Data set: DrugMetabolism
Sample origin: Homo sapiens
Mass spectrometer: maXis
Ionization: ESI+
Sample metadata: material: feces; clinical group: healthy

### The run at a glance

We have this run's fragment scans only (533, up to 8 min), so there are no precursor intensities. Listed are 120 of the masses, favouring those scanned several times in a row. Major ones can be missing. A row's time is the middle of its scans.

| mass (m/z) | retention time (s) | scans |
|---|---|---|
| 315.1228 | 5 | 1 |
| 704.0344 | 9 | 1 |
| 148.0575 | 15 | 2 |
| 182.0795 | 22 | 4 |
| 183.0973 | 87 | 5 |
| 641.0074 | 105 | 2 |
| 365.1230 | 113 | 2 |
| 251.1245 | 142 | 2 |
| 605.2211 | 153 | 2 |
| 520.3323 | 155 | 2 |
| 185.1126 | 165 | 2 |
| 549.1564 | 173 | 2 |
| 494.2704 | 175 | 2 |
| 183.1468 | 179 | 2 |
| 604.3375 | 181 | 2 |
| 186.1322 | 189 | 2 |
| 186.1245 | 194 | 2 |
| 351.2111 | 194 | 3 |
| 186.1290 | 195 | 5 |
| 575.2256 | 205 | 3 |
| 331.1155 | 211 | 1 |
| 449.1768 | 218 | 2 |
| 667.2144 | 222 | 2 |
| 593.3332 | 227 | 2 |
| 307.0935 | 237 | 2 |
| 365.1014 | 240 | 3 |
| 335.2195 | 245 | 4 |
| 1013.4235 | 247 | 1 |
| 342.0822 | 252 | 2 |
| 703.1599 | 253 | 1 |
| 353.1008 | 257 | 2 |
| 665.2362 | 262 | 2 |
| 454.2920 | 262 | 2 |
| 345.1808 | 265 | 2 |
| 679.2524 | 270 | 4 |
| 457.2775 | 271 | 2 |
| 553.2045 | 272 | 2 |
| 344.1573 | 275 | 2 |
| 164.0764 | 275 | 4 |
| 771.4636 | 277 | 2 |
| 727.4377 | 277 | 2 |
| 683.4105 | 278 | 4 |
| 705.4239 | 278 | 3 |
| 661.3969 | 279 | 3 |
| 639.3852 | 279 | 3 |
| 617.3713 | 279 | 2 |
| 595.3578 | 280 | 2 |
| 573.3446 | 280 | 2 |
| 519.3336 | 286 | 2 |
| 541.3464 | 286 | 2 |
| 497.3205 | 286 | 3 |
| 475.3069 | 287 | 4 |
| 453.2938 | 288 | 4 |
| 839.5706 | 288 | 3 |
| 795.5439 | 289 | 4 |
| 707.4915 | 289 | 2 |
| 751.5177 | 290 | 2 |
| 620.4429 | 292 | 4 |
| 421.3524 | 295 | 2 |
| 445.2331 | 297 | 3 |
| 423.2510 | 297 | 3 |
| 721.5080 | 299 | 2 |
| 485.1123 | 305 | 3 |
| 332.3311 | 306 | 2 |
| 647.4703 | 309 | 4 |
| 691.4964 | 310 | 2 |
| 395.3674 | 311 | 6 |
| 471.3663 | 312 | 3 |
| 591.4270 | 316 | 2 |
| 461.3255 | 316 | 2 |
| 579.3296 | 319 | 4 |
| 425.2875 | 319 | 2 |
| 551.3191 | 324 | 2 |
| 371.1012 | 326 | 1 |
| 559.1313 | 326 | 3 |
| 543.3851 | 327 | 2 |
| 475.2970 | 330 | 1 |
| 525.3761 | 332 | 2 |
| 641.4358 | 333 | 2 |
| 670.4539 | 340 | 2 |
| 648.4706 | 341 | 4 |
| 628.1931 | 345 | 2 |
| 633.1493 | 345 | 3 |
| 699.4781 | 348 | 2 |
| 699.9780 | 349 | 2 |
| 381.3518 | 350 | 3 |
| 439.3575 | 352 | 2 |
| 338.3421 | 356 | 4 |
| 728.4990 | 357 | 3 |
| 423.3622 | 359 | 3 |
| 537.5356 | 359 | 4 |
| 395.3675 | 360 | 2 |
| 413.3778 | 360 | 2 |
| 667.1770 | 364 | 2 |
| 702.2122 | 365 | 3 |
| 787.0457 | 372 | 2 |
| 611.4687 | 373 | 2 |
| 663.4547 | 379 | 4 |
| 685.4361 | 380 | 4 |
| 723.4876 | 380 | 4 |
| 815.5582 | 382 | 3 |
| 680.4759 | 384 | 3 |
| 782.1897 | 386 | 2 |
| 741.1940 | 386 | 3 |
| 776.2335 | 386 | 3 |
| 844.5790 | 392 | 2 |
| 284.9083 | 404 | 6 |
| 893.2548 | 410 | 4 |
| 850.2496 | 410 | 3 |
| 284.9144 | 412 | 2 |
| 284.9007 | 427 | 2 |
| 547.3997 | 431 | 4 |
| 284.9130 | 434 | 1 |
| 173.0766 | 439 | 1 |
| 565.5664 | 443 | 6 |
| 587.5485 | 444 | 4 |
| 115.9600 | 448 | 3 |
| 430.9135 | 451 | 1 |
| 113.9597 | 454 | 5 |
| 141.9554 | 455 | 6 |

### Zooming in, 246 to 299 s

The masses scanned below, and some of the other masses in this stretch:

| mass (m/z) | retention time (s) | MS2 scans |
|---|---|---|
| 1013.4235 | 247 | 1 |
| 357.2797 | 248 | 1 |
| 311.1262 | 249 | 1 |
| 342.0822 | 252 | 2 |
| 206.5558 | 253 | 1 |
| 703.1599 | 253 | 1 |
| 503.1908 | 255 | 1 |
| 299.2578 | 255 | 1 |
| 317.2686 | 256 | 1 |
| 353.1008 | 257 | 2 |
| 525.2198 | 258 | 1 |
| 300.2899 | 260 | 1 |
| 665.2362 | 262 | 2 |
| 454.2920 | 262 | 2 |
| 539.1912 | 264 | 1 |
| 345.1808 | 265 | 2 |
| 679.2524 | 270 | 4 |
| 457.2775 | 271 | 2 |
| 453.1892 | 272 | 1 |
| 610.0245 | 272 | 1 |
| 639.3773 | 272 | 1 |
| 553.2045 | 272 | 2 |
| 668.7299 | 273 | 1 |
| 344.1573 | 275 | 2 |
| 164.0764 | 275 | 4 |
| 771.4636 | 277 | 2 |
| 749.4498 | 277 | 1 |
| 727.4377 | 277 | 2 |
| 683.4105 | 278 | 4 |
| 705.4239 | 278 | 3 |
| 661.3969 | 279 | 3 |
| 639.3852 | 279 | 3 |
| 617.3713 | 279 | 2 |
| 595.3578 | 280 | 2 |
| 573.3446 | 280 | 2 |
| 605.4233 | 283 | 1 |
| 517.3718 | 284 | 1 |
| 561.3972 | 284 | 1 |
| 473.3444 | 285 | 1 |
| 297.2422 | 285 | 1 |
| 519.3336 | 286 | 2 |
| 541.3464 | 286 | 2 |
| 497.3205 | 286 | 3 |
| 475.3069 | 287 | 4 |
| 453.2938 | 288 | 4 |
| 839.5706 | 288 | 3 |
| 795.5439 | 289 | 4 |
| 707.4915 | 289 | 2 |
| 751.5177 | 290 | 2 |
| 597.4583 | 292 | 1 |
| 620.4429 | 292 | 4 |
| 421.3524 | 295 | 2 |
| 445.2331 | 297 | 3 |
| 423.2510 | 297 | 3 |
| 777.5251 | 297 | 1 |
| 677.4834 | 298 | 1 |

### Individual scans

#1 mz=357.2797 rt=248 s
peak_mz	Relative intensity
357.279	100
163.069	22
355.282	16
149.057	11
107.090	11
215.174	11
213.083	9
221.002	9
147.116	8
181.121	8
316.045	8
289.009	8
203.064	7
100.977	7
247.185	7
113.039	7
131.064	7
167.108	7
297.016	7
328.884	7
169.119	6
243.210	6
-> The ion is C24H37O2+. A better scan would help confirm this.

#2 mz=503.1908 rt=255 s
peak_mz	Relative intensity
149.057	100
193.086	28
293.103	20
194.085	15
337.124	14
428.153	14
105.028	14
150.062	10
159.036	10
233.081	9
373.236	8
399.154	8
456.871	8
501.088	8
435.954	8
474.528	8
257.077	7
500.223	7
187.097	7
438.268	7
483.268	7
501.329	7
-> The ion is C26H31O10+. A better scan would help confirm this. Much of the strong signal is not assigned to this ion.

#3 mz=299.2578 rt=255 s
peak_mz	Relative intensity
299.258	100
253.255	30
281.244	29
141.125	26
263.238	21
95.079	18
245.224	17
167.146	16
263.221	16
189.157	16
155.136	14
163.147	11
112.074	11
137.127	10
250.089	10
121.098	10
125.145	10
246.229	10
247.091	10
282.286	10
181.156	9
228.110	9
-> Tentative composition C18H35O3+.

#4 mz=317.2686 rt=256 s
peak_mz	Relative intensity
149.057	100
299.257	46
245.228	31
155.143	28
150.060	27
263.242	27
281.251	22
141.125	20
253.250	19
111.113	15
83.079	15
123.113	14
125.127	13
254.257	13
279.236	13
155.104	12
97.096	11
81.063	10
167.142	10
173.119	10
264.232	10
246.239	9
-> Tentative composition C18H37O4+. Much of the strong signal is not assigned to this ion.

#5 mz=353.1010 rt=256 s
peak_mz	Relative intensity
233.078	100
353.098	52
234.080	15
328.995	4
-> Ion C18H18NaO6+, likely [M+Na]+ of C18H18O6; structure open. A better scan would help confirm this. Estimated probability 0.84.
Ranked candidates for C18H18O6 [M+Na]+:
- O=C(OCCOCCOC(=O)c1ccccc1O)c1ccccc1 (in silico): 0.18
- something else: 0.82

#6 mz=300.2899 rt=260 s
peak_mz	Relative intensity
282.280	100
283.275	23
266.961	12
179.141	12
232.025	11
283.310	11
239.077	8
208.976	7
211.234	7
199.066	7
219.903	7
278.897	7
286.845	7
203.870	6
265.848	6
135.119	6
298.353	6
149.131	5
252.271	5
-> Ion C18H38NO2+, likely [M+H]+ of C18H37NO2; structure open. Estimated probability 0.85.
Annotated peaks:
- 149.131 C11H17+
- 282.280 C18H36NO+ (loss of H2O)

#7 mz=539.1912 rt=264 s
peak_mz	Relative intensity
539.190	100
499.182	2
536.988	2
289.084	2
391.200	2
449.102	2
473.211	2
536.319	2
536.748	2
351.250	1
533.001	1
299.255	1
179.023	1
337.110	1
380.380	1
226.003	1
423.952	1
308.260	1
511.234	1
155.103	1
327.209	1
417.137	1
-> Tentative composition C27H32NaO10+. This ion alone may not settle the call.

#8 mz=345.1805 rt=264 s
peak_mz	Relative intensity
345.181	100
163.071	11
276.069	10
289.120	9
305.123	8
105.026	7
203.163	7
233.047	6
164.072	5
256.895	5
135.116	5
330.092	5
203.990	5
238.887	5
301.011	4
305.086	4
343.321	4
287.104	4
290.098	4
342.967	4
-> Tentative composition C19H25N2O4+. A better scan would help confirm this.

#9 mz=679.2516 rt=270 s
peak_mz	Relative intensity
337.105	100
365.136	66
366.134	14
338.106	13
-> Tentative composition C38H40NaO10+. This ion alone may not settle the call. Estimated probability 0.58.

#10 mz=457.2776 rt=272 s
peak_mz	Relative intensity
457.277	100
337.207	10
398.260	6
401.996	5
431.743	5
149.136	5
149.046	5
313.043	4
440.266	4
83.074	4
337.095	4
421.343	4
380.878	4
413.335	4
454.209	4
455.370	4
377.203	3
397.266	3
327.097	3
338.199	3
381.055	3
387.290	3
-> Tentative composition C22H42NaO8+. This ion alone may not settle the call.

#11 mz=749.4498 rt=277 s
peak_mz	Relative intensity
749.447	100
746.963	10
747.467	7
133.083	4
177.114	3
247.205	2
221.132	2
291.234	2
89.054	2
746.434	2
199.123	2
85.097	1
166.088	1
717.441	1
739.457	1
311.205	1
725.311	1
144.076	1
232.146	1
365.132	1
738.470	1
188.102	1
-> Tentative composition C34H69O17+.

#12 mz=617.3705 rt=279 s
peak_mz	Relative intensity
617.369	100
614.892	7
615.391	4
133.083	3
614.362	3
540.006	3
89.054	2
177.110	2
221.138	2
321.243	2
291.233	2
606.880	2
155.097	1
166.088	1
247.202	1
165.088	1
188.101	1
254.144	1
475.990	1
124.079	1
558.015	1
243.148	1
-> Tentative composition C28H57O14+. A better scan would help confirm this.

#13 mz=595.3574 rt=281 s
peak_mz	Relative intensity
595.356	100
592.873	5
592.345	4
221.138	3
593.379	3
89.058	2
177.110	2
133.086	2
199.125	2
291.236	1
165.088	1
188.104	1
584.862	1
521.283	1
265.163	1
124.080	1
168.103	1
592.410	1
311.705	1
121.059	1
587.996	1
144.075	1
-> Small ions: 144.075 C5H10N3O2+, 89.058 C4H9O2+. Often a marker: 89.058 (polyethylene glycol unit); isomers are possible.

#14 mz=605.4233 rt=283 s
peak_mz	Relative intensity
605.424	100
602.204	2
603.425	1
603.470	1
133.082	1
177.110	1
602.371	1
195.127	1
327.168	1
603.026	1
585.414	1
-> Tentative composition C30H62NaO10+.

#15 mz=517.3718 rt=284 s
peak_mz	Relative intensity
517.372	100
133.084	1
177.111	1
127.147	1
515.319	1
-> [M+Na]+ of C26H54O8; a weak lead is Dodecylheptaglycol, CCCCCCCCCCCCOCCOCCOCCOCCOCCOCCOCCO or something close to it. A better scan would help confirm this. Estimated probability 0.50.
Annotated peaks:
- 127.147 C9H19+
- 133.084 C6H13O3+
- 177.111 C8H17O4+
- 517.372 C26H54NaO8+ (precursor)

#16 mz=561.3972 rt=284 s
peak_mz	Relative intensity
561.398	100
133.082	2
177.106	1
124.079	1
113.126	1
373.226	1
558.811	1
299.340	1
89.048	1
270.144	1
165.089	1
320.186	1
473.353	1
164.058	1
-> Tentative composition C28H58NaO9+. A better scan would help confirm this.

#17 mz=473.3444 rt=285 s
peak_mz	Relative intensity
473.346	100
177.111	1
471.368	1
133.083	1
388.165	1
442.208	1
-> Tentative composition C24H50NaO7+.

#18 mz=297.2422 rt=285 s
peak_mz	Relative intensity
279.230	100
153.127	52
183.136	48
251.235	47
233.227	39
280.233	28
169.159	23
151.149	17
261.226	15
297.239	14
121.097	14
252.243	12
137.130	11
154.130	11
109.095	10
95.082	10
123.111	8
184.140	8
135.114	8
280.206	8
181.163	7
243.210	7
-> Ion C18H33O3+, likely [M+H]+ of C18H32O3; structure open. Estimated probability 0.84.
Annotated peaks:
- 151.149 C11H19+ (loss of C7H14O3)
- 153.127 C10H17O+ (loss of C8H16O2)
- 169.159 C11H21O+ (loss of C7H12O2)
- 183.136 C11H19O2+ (loss of C7H14O)
- 233.227 C17H29+ (loss of CH2O2 + H2O)
- 243.210 C18H27+ (loss of 3 H2O)
- 251.235 C17H31O+ (loss of CH2O2)
- 279.230 C18H31O2+ (loss of H2O)
- 297.239 C18H33O3+ (precursor)

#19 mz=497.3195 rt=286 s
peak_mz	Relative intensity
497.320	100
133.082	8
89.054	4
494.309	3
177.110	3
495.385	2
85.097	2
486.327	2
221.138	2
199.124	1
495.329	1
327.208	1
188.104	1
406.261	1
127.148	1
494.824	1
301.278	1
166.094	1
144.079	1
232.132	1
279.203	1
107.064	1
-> Small ions: 127.148 C9H19+.

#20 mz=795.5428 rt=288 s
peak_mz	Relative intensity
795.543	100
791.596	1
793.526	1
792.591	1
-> Tentative composition C39H80NaO14+. This ion alone may not settle the call.

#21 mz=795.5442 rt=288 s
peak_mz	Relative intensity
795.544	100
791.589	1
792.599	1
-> Tentative composition C39H80NaO14+. This ion alone may not settle the call.

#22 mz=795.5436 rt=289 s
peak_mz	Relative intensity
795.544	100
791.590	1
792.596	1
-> Tentative composition C39H80NaO14+. This ion alone may not settle the call.

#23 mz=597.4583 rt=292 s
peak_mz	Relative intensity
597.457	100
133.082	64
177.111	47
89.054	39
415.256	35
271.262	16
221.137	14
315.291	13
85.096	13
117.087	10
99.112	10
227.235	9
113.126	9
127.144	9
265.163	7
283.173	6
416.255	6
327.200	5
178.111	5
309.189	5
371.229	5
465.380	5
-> Ion C31H65O10+, likely [M+H]+ of C31H64O10; structure open.

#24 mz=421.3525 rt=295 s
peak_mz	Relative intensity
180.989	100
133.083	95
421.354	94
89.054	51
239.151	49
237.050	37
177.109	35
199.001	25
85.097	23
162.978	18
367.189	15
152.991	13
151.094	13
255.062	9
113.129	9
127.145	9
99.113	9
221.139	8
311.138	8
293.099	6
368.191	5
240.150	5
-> The ion is C23H49O6+. A better scan would help confirm this. Much of the strong signal is not assigned to this ion.

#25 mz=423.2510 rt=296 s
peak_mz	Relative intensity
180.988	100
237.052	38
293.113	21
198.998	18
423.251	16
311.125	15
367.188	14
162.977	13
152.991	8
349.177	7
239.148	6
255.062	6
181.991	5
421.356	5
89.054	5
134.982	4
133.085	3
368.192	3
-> [M+H]+ of C20H39O7P, probably dibutyl 2-dibutoxyphosphorylbutanedioate, CCCCOC(=O)CC(C(=O)OCCCC)P(=O)(OCCCC)OCCCC. Estimated probability 0.76.
Annotated peaks:
- 134.982 C3H4O4P+
- 162.977 C4H4O5P+
- 180.988 C4H6O6P+
- 198.998 C4H8O7P+
- 237.052 C8H14O6P+ (loss of C12H26O)
- 255.062 C8H16O7P+ (loss of C12H24)
- 293.113 C12H22O6P+ (loss of C8H18O)
- 311.125 C12H24O7P+ (loss of C8H16)
- 349.177 C16H30O6P+ (loss of C4H10O)
- 367.188 C16H32O7P+ (loss of C4H8)
- 423.251 C20H40O7P+ (precursor)
Ranked candidates for C20H39O7P [M+H]+:
- dibutyl 2-dibutoxyphosphorylbutanedioate, CCCCOC(=O)CC(C(=O)OCCCC)P(=O)(OCCCC)OCCCC: 0.76
- something else: 0.24

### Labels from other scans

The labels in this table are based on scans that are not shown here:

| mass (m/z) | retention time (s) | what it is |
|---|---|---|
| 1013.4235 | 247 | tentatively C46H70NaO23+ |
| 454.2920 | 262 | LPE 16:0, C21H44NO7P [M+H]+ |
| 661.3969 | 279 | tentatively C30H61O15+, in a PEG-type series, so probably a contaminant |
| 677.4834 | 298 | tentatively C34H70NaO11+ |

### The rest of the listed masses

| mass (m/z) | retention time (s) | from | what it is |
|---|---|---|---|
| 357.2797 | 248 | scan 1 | probably C24H37O2+ |
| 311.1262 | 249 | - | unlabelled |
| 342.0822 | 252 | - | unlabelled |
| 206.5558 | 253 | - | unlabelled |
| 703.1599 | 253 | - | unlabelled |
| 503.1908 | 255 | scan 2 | probably C26H31O10+ (the spectrum may be mixed) |
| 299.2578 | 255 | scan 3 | tentatively C18H35O3+ |
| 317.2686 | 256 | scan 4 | tentatively C18H37O4+ (the spectrum may be mixed) |
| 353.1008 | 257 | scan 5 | probably C18H18O6 [M+Na]+ |
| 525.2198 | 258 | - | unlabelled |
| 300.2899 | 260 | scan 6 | probably C18H37NO2 [M+H]+ |
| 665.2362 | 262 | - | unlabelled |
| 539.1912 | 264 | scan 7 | tentatively C27H32NaO10+ |
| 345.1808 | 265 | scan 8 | tentatively C19H25N2O4+ |
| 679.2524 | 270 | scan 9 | tentatively C38H40NaO10+ |
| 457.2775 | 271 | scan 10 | tentatively C22H42NaO8+ |
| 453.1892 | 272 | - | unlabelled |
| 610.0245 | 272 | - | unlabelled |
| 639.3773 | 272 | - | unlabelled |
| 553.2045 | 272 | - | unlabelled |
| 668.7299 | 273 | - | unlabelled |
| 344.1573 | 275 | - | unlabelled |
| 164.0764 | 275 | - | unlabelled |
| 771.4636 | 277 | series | likely a PEG-type polymer or detergent, in a series with steps of C2H4O |
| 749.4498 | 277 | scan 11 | tentatively C34H69O17+, in a PEG-type series, so probably a contaminant |
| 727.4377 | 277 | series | likely a PEG-type polymer or detergent, in a series with steps of C2H4O |
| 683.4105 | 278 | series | likely a PEG-type polymer or detergent, in a series with steps of C2H4O |
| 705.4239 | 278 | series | likely a PEG-type polymer or detergent, in a series with steps of C2H4O |
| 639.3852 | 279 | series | likely a PEG-type polymer or detergent, in a series with steps of C2H4O |
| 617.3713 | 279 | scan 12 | tentatively C28H57O14+, in a PEG-type series, so probably a contaminant |
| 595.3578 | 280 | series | likely a PEG-type polymer or detergent, in a series with steps of C2H4O |
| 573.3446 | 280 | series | likely a PEG-type polymer or detergent, in a series with steps of C2H4O |
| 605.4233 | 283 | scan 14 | tentatively C30H62NaO10+ |
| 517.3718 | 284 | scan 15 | tentatively Dodecylheptaglycol or an isomer, C26H54O8 [M+Na]+, usually a lab contaminant |
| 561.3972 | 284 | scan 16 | tentatively C28H58NaO9+ |
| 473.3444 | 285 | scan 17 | tentatively C24H50NaO7+ |
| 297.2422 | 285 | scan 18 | probably C18H32O3 [M+H]+ |
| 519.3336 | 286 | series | likely a PEG-type polymer or detergent, in a series with steps of C2H4O |
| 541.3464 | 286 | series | likely a PEG-type polymer or detergent, in a series with steps of C2H4O |
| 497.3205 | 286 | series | likely a PEG-type polymer or detergent, in a series with steps of C2H4O |
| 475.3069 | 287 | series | likely a PEG-type polymer or detergent, in a series with steps of C2H4O |
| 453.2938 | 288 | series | likely a PEG-type polymer or detergent, in a series with steps of C2H4O |
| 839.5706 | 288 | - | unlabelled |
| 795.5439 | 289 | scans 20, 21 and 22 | tentatively C39H80NaO14+ |
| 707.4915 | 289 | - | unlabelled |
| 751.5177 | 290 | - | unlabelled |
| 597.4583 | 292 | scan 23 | probably C31H64O10 [M+H]+ |
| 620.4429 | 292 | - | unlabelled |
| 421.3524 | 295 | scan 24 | probably C23H49O6+ (the spectrum may be mixed) |
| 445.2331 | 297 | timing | probably [M+Na]+ of the molecule that gives 423.2510 (likely dibutyl 2-dibutoxyphosphorylbutanedioate), usually a lab contaminant |
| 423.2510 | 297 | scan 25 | likely dibutyl 2-dibutoxyphosphorylbutanedioate, C20H39O7P [M+H]+, usually a lab contaminant |
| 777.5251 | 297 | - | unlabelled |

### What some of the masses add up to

- At 297 s, 2 masses probably come from one molecule, likely dibutyl 2-dibutoxyphosphorylbutanedioate (C20H39O7P), usually a lab contaminant: 423.2510 [M+H]+ and 445.2331 [M+Na]+.